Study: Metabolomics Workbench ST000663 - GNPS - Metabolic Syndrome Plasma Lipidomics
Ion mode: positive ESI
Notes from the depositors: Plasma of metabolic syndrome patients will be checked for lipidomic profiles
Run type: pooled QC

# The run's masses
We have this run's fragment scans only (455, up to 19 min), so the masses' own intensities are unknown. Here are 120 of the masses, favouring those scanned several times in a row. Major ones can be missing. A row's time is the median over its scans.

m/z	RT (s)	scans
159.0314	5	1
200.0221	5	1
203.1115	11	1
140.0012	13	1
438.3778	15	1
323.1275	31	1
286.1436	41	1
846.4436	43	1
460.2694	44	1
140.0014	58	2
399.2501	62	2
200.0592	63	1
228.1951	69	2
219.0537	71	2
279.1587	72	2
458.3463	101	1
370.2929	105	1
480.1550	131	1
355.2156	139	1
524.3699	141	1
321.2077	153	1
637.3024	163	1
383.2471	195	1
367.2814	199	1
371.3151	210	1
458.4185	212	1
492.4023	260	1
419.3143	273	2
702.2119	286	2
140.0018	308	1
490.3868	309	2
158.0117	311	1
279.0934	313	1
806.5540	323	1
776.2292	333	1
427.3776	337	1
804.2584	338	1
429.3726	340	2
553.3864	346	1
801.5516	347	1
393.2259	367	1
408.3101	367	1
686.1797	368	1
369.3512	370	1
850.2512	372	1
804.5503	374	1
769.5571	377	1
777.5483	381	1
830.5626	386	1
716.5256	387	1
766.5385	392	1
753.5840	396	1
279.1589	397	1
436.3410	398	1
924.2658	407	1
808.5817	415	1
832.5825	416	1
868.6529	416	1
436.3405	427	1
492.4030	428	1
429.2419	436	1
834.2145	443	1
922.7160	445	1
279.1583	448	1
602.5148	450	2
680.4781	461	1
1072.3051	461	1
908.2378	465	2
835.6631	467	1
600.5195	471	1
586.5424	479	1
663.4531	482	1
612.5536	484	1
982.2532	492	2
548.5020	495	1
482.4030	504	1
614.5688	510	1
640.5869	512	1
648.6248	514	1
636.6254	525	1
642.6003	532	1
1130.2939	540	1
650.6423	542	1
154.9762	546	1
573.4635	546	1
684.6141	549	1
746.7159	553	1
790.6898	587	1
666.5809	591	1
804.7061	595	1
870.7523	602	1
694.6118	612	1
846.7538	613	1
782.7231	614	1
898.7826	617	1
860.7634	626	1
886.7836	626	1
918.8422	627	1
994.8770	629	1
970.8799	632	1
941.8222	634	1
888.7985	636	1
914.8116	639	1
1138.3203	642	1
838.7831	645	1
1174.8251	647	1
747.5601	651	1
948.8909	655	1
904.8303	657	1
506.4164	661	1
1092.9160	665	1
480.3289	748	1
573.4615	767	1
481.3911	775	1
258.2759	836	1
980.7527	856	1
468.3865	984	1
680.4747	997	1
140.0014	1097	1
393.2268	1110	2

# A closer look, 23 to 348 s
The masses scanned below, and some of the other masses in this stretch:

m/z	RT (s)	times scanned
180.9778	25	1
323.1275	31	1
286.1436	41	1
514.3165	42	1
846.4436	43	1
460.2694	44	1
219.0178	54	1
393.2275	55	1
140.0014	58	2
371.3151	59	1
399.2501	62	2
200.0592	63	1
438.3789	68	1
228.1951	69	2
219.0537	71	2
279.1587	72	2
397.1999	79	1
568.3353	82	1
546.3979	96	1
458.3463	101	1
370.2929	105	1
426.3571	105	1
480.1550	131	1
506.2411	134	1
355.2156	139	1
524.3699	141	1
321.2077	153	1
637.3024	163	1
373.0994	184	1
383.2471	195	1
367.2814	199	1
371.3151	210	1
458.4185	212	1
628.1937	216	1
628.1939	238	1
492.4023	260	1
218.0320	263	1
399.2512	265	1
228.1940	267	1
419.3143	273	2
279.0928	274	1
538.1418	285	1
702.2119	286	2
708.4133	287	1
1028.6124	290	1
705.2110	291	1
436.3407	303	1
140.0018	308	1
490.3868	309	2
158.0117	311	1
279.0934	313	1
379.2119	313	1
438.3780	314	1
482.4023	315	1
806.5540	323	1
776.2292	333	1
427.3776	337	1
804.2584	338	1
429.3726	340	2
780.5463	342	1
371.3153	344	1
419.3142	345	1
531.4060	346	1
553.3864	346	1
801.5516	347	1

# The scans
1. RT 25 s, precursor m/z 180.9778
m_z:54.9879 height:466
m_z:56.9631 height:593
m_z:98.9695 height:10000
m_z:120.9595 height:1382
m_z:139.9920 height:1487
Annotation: Reads as inorganic or metal-containing ion.

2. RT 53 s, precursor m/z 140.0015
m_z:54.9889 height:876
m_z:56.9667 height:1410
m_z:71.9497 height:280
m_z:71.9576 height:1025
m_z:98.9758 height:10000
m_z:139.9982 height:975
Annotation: Reads as inorganic or metal-containing ion.

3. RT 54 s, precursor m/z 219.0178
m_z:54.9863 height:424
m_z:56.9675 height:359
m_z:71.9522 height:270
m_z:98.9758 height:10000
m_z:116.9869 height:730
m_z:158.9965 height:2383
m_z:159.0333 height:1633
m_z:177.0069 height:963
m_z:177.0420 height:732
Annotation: Reads as metal adduct ion.

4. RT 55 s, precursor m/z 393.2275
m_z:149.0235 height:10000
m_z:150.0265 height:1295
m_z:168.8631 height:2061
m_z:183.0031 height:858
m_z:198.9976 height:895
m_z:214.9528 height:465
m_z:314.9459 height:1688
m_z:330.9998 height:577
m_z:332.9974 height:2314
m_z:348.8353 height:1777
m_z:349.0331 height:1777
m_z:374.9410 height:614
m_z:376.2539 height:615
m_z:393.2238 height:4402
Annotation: Best ion formula, uncertain: C22H33O6+. A better scan would help confirm this.

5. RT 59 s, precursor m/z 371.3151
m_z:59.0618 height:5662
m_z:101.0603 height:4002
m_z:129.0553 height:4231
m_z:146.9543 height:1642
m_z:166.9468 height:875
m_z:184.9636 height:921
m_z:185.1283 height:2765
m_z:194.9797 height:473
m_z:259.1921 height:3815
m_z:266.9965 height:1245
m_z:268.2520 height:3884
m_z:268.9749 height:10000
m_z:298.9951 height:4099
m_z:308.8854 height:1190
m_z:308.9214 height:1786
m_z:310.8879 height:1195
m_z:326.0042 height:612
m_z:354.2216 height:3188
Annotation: Best ion formula, uncertain: C22H43O4+. This spectrum alone may not be enough to confirm it.

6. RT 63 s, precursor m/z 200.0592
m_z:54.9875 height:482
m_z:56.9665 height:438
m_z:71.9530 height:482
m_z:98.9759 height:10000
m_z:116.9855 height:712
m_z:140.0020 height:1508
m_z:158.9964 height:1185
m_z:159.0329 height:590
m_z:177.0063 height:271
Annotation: Reads as calcium adduct ion (CaC7H14NO3+).

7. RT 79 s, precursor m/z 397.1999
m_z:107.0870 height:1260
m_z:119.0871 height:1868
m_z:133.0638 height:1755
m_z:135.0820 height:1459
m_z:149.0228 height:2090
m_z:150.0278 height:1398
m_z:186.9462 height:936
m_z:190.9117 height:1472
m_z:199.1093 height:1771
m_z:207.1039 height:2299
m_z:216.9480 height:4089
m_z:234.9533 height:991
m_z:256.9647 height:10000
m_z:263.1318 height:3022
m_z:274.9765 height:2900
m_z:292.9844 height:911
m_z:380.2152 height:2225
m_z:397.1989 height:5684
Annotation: Best ion formula, uncertain: C24H29O5+. A better scan would help confirm this. Some main peaks are unassigned, so the spectrum may be mixed.

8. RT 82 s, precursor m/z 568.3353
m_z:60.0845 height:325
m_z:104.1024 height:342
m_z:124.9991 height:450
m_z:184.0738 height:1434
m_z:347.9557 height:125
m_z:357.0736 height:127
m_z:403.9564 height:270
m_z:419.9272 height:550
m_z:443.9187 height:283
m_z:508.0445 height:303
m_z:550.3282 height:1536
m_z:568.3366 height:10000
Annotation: Mass differences fit H2O to 550.3282. Likely the lipid LPC 22:6 (C30H50NO7P, [M+H]+).

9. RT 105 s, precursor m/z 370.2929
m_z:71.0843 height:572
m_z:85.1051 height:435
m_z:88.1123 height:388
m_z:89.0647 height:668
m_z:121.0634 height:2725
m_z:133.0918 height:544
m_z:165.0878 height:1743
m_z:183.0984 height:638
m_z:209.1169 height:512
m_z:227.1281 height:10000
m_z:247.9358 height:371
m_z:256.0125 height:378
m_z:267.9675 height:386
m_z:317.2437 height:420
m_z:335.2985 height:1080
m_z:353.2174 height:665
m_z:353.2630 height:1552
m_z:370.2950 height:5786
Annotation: Ion C21H40NO4+, likely [M+NH4]+ of C21H36O4; structure open. A better scan would help confirm this.
Structure candidates for C21H36O4 [M+NH4]+, most likely first: CCCCCCC(C)(C)c1ccc(OCCOCCOCCO)cc1, p=0.27 | other, p=0.73

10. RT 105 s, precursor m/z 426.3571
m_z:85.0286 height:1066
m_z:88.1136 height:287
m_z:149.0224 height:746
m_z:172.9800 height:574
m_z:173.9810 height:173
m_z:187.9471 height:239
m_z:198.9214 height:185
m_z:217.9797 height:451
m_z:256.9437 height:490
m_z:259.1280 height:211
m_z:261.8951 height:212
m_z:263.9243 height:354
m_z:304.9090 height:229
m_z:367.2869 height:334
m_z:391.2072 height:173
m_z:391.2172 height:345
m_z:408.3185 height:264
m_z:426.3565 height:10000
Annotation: Best ion formula, uncertain: C25H48NO4+.

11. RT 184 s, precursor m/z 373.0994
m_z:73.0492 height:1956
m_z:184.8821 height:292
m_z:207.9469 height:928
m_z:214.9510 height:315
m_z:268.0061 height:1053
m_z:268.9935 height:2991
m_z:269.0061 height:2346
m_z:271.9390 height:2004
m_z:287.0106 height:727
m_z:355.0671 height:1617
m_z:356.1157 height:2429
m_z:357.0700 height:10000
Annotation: Ranked ion formulas (unconfirmed): C22H17N2O2S+ 0.15; C16H18N2NaO7+ 0.08. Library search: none.

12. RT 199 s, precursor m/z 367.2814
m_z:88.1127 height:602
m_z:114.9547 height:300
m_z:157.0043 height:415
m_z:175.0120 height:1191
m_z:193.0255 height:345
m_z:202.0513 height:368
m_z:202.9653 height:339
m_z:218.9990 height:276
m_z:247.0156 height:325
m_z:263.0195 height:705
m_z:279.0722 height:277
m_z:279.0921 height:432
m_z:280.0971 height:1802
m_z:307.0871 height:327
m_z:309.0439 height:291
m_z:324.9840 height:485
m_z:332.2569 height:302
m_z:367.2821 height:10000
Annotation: Best ion formula, uncertain: C20H40NaO4+. This ion alone may not settle the call.

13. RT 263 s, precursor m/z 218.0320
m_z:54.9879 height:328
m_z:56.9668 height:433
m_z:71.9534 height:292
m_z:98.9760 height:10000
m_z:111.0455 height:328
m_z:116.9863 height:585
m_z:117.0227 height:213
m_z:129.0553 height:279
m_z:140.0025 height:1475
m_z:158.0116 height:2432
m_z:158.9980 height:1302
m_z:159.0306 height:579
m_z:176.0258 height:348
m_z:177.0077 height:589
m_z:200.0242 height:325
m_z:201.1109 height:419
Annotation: Reads as calcium adduct ion (CaC6H12NO5+).

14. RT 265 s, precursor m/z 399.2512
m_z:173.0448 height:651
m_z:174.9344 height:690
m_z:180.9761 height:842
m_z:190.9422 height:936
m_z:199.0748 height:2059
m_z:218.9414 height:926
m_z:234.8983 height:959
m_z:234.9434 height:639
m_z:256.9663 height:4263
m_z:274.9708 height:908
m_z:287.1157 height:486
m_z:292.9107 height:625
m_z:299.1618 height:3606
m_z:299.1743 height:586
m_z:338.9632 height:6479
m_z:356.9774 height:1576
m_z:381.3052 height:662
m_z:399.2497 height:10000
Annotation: Ion formula C18H40O7P+; adduct and structure open.

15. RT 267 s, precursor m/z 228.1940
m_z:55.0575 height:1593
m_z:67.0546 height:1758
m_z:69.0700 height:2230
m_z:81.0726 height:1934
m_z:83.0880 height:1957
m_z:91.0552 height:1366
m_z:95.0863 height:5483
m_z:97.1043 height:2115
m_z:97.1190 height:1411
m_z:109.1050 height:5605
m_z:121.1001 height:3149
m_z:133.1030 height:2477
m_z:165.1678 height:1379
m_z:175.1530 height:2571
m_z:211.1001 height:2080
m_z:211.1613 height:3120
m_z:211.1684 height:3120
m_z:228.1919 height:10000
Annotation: Mass differences fit NH3 to 211.1684. Small ions: 69.0700 C5H9+. No confident formula. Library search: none.

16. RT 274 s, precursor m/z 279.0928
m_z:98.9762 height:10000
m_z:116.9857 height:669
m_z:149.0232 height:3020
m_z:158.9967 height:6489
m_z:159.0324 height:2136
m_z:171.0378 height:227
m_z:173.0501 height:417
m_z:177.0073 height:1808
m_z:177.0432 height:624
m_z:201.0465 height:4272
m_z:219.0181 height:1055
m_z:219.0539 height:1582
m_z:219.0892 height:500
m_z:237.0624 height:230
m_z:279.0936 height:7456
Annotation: Mass differences fit C6H6 to 201.0465. Ion formula C18H16OP+; adduct and structure open. Some main peaks are unassigned, so the spectrum may be mixed.

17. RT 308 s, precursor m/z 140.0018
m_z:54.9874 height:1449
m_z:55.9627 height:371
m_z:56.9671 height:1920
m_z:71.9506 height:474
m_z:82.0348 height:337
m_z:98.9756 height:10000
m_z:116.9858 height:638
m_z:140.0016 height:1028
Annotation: Reads as inorganic or metal-containing ion.

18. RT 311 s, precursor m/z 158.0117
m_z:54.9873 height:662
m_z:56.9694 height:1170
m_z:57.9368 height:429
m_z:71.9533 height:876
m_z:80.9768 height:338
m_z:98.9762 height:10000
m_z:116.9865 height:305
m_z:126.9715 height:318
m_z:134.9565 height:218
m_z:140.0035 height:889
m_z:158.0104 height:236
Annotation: Reads as inorganic or metal-containing ion.

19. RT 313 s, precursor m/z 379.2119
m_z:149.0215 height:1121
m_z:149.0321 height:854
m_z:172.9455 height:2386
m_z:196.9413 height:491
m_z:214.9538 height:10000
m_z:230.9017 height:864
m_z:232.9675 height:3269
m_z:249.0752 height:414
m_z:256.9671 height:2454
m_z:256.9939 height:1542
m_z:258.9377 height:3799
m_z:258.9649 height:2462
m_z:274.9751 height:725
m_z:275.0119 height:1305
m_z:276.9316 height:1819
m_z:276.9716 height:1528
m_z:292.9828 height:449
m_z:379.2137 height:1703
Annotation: Best ion formula, uncertain: C21H31O6+. This ion alone may not settle the call. Some main peaks are unassigned, so the spectrum may be mixed.

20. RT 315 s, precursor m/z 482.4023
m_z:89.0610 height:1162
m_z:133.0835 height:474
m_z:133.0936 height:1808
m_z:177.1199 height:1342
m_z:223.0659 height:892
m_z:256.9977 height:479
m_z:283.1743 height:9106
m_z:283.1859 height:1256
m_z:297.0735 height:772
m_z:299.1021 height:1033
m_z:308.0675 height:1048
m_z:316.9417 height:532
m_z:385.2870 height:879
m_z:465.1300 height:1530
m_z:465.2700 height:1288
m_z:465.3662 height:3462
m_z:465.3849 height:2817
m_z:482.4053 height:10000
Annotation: Best ion formula, uncertain: C25H56NO7+. A better scan would help confirm this.

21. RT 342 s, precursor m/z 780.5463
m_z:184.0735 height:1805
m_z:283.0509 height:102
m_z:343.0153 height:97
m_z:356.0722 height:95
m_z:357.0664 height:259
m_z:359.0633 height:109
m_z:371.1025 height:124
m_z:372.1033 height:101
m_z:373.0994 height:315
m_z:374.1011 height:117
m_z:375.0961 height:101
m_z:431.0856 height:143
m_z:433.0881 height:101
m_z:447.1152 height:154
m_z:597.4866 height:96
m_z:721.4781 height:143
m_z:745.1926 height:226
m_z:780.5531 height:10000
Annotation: Likely the lipid PC 36:5 (C44H78NO8P, [M+H]+). A better scan would help confirm this.

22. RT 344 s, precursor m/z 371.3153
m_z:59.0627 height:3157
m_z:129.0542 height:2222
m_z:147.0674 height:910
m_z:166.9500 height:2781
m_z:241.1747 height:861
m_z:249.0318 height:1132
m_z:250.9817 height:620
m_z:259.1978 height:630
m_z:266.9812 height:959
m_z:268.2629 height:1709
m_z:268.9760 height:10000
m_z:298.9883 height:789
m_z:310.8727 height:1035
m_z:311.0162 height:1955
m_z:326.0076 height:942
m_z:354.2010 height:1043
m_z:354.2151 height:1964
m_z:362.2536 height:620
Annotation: Best ion formula, uncertain: C22H43O4+. This spectrum alone may not be enough to confirm it.

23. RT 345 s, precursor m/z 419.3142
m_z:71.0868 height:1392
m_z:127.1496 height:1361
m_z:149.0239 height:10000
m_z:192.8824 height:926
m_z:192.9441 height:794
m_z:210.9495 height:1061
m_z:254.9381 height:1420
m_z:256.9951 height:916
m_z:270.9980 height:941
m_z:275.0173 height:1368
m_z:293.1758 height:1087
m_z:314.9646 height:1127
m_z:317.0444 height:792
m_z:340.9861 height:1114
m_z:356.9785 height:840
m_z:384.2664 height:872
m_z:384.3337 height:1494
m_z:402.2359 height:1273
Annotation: Ion C26H43O4+, likely [M+H]+ of C26H42O4; structure open.

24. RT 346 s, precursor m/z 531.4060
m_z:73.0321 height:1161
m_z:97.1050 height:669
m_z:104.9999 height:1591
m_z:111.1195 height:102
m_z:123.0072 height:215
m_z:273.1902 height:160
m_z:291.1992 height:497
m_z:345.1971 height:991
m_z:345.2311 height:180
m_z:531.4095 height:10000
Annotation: Ion C30H59O5S+, likely [M+H]+ of C30H58O5S; structure open.

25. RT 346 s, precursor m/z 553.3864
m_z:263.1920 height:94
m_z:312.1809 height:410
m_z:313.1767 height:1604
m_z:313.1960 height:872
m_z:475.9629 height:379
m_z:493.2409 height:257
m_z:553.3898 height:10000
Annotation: Appears at about the same time as scan 24, and the two masses fit one molecule, C30H58O5S, as [M+H]+ there and [M+Na]+ here. The ion is then C30H58NaO5S+.

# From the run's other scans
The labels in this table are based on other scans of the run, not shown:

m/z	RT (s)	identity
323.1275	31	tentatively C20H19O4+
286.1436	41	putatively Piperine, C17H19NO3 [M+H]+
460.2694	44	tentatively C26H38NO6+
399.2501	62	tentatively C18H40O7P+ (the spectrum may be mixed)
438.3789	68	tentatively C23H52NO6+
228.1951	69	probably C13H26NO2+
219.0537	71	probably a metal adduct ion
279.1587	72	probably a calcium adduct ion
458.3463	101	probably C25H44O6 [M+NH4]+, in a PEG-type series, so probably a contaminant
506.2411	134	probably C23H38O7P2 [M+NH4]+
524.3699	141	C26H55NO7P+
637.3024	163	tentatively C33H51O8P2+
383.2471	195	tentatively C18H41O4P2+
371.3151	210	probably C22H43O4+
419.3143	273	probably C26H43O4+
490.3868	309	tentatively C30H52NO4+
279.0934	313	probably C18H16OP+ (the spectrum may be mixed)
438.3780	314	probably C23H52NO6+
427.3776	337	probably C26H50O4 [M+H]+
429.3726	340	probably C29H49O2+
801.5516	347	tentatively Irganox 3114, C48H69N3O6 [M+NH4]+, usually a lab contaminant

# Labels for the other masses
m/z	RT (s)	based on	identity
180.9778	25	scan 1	probably an inorganic or metal-containing ion
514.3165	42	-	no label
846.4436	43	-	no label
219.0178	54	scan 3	probably a metal adduct ion
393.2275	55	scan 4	tentatively C22H33O6+
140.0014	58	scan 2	probably an inorganic or metal-containing ion
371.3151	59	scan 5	tentatively C22H43O4+
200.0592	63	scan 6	probably a calcium adduct ion
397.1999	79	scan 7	tentatively C24H29O5+ (the spectrum may be mixed)
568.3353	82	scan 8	likely LPC 22:6, C30H50NO7P [M+H]+
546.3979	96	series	probably a PEG-type polymer or detergent, in a series with steps of C2H4O
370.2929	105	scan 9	probably C21H36O4 [M+NH4]+, in a PEG-type series, so probably a contaminant
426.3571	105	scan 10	tentatively C25H48NO4+
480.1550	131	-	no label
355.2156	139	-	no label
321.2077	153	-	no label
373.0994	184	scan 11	no label
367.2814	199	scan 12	tentatively C20H40NaO4+
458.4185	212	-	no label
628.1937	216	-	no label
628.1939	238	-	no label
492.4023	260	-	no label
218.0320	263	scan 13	probably a calcium adduct ion
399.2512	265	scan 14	probably C18H40O7P+
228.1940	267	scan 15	no label
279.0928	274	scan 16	probably C18H16OP+ (the spectrum may be mixed)
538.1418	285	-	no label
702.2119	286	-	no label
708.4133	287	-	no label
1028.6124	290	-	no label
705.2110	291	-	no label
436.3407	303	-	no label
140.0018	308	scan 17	probably an inorganic or metal-containing ion
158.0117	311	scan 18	probably an inorganic or metal-containing ion
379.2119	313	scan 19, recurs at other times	tentatively C21H31O6+ (the spectrum may be mixed) (perhaps background, or a peak's tail)
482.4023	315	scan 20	tentatively C25H56NO7+
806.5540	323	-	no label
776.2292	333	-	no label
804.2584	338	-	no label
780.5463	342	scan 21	likely PC 36:5, C44H78NO8P [M+H]+
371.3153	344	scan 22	tentatively C22H43O4+
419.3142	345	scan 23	probably C26H42O4 [M+H]+
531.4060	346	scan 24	probably C30H58O5S [M+H]+
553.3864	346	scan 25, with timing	probably [M+Na]+ of the molecule that gives 531.4060 (C30H58O5S)

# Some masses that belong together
- At 346 s, 2 masses probably come from one molecule, C30H58O5S: 531.4060 [M+H]+ and 553.3864 [M+Na]+.